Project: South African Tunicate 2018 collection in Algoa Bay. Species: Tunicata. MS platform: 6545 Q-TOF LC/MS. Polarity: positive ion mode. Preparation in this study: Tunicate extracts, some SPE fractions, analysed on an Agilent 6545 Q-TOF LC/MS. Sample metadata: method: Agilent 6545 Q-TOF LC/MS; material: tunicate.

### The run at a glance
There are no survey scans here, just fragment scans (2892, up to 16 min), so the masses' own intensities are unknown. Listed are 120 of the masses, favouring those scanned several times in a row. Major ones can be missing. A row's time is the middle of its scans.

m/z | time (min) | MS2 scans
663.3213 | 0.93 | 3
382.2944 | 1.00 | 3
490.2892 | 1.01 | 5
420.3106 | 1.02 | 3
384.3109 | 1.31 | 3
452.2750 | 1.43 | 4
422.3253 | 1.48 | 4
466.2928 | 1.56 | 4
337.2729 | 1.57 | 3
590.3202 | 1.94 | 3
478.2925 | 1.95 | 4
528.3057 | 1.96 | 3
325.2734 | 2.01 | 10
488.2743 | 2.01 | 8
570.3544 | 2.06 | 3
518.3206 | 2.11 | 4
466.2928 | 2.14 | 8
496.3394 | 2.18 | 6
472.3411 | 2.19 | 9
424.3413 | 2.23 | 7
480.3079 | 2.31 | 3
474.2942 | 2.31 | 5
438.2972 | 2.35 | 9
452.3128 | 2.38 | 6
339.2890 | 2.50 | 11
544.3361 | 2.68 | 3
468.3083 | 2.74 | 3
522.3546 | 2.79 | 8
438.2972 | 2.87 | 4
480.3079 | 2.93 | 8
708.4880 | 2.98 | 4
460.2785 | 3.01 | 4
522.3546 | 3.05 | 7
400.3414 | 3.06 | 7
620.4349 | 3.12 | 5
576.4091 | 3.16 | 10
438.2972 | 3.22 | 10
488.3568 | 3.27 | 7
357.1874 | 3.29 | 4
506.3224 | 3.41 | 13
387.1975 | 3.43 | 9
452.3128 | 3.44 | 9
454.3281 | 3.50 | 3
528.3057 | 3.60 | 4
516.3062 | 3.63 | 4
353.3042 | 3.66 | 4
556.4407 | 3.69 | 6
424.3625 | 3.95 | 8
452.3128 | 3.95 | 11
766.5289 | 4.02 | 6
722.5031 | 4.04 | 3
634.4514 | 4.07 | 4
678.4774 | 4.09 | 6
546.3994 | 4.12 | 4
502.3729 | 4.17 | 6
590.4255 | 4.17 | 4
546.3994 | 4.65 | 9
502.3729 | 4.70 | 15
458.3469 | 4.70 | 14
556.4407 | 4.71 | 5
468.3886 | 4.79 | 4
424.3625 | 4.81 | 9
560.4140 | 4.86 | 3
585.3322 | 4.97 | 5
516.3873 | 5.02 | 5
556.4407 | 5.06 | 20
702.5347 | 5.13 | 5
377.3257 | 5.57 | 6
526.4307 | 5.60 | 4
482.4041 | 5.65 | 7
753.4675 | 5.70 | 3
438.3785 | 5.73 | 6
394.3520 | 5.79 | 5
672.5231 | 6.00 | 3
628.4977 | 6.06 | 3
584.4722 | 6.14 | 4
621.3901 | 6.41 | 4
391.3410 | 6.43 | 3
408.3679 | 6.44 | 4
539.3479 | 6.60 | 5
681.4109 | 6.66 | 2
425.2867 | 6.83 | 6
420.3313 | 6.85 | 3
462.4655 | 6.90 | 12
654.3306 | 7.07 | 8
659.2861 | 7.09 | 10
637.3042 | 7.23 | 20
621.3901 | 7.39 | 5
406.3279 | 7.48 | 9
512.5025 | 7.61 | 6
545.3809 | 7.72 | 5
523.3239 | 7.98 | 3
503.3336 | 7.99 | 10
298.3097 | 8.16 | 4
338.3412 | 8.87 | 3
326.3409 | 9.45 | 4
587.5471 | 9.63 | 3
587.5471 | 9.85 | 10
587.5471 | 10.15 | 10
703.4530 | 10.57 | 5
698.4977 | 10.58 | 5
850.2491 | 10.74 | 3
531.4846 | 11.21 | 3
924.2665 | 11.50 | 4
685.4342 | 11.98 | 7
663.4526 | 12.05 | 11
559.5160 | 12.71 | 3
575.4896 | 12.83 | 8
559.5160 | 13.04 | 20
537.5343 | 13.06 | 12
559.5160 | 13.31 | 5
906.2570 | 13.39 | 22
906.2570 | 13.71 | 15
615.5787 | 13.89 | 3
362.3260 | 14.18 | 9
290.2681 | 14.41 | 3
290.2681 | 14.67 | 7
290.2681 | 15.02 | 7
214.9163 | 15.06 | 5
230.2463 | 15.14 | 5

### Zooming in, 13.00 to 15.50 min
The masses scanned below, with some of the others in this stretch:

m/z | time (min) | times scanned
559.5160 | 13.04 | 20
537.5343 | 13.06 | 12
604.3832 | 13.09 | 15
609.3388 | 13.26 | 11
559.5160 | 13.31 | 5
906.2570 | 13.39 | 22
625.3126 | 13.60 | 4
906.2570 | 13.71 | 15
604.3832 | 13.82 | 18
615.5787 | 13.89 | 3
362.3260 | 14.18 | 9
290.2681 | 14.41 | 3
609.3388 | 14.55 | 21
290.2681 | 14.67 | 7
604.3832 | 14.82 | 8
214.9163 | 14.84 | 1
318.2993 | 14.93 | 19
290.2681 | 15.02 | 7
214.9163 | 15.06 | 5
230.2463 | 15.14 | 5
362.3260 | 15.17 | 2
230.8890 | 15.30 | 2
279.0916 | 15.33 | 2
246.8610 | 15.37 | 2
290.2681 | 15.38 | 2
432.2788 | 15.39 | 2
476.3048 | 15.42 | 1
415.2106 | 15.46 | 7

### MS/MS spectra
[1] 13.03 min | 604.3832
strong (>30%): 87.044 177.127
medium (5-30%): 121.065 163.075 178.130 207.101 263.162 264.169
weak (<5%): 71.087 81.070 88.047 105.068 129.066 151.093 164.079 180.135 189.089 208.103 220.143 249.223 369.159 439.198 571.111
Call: Tentatively Cc1cc(CCC(=O)OCCOCCOCCOC(=O)CCc2cc(C)c(O)c(C(C)(C)C)c2)cc(C(C)(C)C)c1O (C34H50O8, [M+NH4]+). Confidence 0.69. Class: Benzene and substituted derivatives.
Peak formulas, by exact mass: m/z 87.044 C4H7O2+; m/z 121.065 C8H9O+; m/z 163.075 C10H11O2+; m/z 177.127 C12H17O+; m/z 207.101 C12H15O3+
Candidates for C34H50O8 [M+NH4]+, with the chance of each: Cc1cc(CCC(=O)OCCOCCOCCOC(=O)CCc2cc(C)c(O)c(C(C)(C)C)c2)cc(C(C)(C)C)c1O 0.69; Cc1cc(CCC(=O)OCCOCCOCCOC(=O)CCc2cc(C)c(O)c(C(C)(C)C)c2)cc(CC(C)C)c1O 0.03; something else 0.28

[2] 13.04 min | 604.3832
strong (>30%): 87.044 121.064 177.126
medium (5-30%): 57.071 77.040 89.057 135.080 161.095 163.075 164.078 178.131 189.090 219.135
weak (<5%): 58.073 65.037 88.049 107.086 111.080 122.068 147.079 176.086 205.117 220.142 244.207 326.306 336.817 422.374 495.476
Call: Ion formula C34H54NO8+; adduct and structure open. This scan alone may not settle the call.

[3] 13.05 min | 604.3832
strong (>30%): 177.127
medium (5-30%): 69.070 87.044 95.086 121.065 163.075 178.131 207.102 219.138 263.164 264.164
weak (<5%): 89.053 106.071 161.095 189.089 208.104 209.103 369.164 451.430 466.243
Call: [M+NH4]+ of C34H50O8, probably Cc1cc(CCC(=O)OCCOCCOCCOC(=O)CCc2cc(C)c(O)c(C(C)(C)C)c2)cc(C(C)(C)C)c1O. Confidence 0.84.
Peak formulas, by exact mass: m/z 69.070 C5H9+; m/z 87.044 C4H7O2+; m/z 95.086 C7H11+; m/z 121.065 C8H9O+; m/z 163.075 C10H11O2+; m/z 177.127 C12H17O+; m/z 207.102 C12H15O3+; m/z 219.138 C14H19O2+; m/z 263.164 C16H23O3+
Candidates for C34H50O8 [M+NH4]+, with the chance of each: Cc1cc(CCC(=O)OCCOCCOCCOC(=O)CCc2cc(C)c(O)c(C(C)(C)C)c2)cc(C(C)(C)C)c1O 0.84; something else 0.16

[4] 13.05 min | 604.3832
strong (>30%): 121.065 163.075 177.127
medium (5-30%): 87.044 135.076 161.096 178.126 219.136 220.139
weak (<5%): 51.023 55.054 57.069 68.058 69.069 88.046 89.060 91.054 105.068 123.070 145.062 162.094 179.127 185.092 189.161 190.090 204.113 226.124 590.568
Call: [M+NH4]+ of C34H50O8, probably Cc1cc(CCC(=O)OCCOCCOCCOC(=O)CCc2cc(C)c(O)c(C(C)(C)C)c2)cc(C(C)(C)C)c1O. Confidence 0.70. Class: Benzene and substituted derivatives.
Peak formulas, by exact mass: m/z 55.054 C4H7+; m/z 87.044 C4H7O2+; m/z 91.054 C7H7+ benzyl/tropylium; m/z 121.065 C8H9O+; m/z 161.096 C11H13O+; m/z 163.075 C10H11O2+; m/z 177.127 C12H17O+; m/z 179.127 C8H19O4+
Candidates for C34H50O8 [M+NH4]+, with the chance of each: Cc1cc(CCC(=O)OCCOCCOCCOC(=O)CCc2cc(C)c(O)c(C(C)(C)C)c2)cc(C(C)(C)C)c1O 0.70; Cc1cc(CCC(=O)OCCOCCOCCOC(=O)CCc2cc(C)c(O)c(C(C)(C)C)c2)cc(CC(C)C)c1O 0.03; something else 0.27

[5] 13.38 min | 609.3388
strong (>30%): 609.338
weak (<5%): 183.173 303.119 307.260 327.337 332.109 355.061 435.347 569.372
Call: Tentative composition C34H50NaO8+. This scan alone may not settle the call.

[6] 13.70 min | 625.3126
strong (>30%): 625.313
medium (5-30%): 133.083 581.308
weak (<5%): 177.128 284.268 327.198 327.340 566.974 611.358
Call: Tentative composition C34H50KO8+. This ion alone may not settle the call.

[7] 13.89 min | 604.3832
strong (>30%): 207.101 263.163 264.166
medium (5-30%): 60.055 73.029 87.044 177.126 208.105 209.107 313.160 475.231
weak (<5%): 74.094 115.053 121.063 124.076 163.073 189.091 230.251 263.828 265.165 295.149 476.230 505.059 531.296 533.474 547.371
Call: [M+NH4]+ of C34H50O8, probably Cc1cc(CCC(=O)OCCOCCOCCOC(=O)CCc2cc(C)c(O)c(C(C)(C)C)c2)cc(C(C)(C)C)c1O. Confidence 0.73. Class: Benzene and substituted derivatives.
Peak formulas, by exact mass: m/z 73.029 C3H5O2+; m/z 87.044 C4H7O2+; m/z 207.101 C12H15O3+; m/z 263.163 C16H23O3+; m/z 295.149 C23H19+; m/z 475.231 C26H35O8+
Candidates for C34H50O8 [M+NH4]+, with the chance of each: Cc1cc(CCC(=O)OCCOCCOCCOC(=O)CCc2cc(C)c(O)c(C(C)(C)C)c2)cc(C(C)(C)C)c1O 0.73; Cc1cc(O)c(C(C)(C)C)cc1CCC(=O)OCCOCCOCCOC(=O)CCc1cc(C(C)(C)C)c(O)cc1C 0.05; something else 0.22

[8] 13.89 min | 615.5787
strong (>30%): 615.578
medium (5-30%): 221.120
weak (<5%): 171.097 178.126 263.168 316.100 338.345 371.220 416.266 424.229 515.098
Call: Ion formula C38H76N2NaO2+; adduct and structure open. This ion alone may not settle the call.

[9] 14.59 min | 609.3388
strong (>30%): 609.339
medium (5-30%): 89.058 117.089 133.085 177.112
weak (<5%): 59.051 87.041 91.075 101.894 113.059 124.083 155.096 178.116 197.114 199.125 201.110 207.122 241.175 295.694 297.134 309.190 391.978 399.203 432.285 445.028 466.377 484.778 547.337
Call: Tentative composition C34H50NaO8+. This ion alone may not settle the call.

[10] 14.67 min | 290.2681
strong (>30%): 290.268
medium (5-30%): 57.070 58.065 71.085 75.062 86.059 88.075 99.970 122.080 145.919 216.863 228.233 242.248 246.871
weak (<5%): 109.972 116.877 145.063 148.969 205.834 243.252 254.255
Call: Likely formula C16H35NO3 ([M+H]+, ion C16H36NO3+). Confidence 0.75.
Peak formulas, by exact mass: m/z 57.070 C4H9+; m/z 58.065 C3H8N+; m/z 71.085 C5H11+; m/z 88.075 C4H10NO+; m/z 228.233 C14H30NO+; m/z 242.248 C15H32NO+; m/z 290.268 C16H36NO3+ precursor

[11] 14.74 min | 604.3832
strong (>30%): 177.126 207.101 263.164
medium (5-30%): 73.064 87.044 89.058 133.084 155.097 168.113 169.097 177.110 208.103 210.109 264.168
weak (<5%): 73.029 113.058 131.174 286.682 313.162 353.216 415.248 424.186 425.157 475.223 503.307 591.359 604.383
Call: [M+NH4]+ of C34H50O8, probably Cc1cc(CCC(=O)OCCOCCOCCOC(=O)CCc2cc(C)c(O)c(C(C)(C)C)c2)cc(C(C)(C)C)c1O. Confidence 0.71. Class: Benzene and substituted derivatives.
Peak formulas, by exact mass: m/z 73.029 C3H5O2+; m/z 73.064 C4H9O+; m/z 87.044 C4H7O2+; m/z 207.101 C12H15O3+; m/z 263.164 C16H23O3+; m/z 415.248 C25H35O5+; m/z 604.383 C34H54NO8+ precursor
Candidates for C34H50O8 [M+NH4]+, with the chance of each: Cc1cc(CCC(=O)OCCOCCOCCOC(=O)CCc2cc(C)c(O)c(C(C)(C)C)c2)cc(C(C)(C)C)c1O 0.71; Cc1cc(O)c(C(C)(C)C)cc1CCC(=O)OCCOCCOCCOC(=O)CCc1cc(C(C)(C)C)c(O)cc1C 0.05; something else 0.24

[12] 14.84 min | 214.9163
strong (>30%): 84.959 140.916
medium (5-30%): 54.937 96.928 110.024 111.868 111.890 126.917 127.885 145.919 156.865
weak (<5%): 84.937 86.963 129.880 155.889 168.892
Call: Reads as inorganic or metal-containing ion. Confidence 0.80.

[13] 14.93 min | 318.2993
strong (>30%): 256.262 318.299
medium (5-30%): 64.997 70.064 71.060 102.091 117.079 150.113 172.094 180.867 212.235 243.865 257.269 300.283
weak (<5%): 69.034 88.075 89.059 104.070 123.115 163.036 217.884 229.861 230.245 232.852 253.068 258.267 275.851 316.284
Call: Tentative composition C18H40NO3+. Confidence 0.87. Class: Organonitrogen compounds.
Peak formulas, by exact mass: m/z 69.034 C4H5O+; m/z 70.064 C4H8N+; m/z 102.091 C5H12NO+; m/z 104.070 C4H10NO2+; m/z 150.113 C6H16NO3+; m/z 256.262 C16H34NO+; m/z 318.299 C18H40NO3+ precursor

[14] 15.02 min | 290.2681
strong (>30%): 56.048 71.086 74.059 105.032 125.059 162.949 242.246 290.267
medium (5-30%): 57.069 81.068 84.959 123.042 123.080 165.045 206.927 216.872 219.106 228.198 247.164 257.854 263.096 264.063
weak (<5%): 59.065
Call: Ion formula C16H36NO3+; adduct and structure open. This scan alone may not settle the call.

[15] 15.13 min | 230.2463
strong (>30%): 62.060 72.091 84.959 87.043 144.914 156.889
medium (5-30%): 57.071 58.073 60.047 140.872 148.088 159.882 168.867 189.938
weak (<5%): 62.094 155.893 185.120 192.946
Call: Tentative composition C14H32NO+. Possibly formed in the source. Much of the strong signal is not assigned to this ion.

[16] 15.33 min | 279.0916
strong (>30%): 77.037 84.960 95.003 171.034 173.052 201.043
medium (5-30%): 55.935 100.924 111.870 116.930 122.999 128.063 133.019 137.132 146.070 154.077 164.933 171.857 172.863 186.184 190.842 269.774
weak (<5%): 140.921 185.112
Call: Ion formula C18H16OP+; adduct and structure open. This scan alone may not settle the call. Much of the strong signal is not assigned to this ion.

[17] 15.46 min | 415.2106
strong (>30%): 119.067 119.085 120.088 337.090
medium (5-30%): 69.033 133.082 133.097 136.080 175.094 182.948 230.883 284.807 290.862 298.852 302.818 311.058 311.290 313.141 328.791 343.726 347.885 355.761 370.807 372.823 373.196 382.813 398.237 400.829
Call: Ion formula C24H31O6+; adduct and structure open. This scan alone may not settle the call. Much of the strong signal is not assigned to this ion.

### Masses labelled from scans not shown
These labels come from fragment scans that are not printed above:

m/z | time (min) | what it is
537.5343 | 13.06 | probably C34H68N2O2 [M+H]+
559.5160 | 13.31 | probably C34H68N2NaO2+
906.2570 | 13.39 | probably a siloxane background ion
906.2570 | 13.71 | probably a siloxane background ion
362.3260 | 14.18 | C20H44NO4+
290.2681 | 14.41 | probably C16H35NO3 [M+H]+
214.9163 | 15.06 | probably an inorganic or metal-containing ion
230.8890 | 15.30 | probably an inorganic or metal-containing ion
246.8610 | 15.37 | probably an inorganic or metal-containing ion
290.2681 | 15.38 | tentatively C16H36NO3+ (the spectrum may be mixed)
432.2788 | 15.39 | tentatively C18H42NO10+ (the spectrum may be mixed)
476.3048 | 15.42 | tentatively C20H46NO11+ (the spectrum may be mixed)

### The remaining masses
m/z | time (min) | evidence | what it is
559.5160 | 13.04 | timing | probably [M+Na]+ of the molecule that gives 537.5343 (C34H68N2O2)
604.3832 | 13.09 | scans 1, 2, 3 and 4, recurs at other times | likely Cc1cc(CCC(=O)OCCOCCOCCOC(=O)CCc2cc(C)c(O)c(C(C)(C)C)c2)cc(C(C)(C)C)c1O, C34H50O8 [M+NH4]+, usually a lab contaminant (perhaps background, or a peak's tail)
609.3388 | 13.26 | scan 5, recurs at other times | tentatively C34H50NaO8+ (perhaps background, or a peak's tail)
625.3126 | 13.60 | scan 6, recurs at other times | tentatively C34H50KO8+ (perhaps background, or a peak's tail)
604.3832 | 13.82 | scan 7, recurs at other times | likely Cc1cc(CCC(=O)OCCOCCOCCOC(=O)CCc2cc(C)c(O)c(C(C)(C)C)c2)cc(C(C)(C)C)c1O, C34H50O8 [M+NH4]+, usually a lab contaminant (perhaps background, or a peak's tail)
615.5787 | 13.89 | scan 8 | probably C38H76N2NaO2+
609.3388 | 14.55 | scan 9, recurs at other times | tentatively C34H50NaO8+ (perhaps background, or a peak's tail)
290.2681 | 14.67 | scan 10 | probably C16H35NO3 [M+H]+
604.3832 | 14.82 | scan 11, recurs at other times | likely Cc1cc(CCC(=O)OCCOCCOCCOC(=O)CCc2cc(C)c(O)c(C(C)(C)C)c2)cc(C(C)(C)C)c1O, C34H50O8 [M+NH4]+, usually a lab contaminant (perhaps background, or a peak's tail)
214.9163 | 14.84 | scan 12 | probably an inorganic or metal-containing ion
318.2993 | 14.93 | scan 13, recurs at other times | tentatively C18H40NO3+ (perhaps background, or a peak's tail)
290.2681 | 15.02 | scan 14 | probably C16H36NO3+
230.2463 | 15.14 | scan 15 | tentatively C14H32NO+ (the spectrum may be mixed)
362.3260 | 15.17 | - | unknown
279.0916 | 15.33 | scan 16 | probably C18H16OP+ (the spectrum may be mixed)
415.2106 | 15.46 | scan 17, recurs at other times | probably C24H31O6+ (the spectrum may be mixed) (perhaps background, or a peak's tail)

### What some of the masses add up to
- At 13.06 min, 2 masses probably come from one molecule, C34H68N2O2: 537.5343 [M+H]+ and 559.5160 [M+Na]+.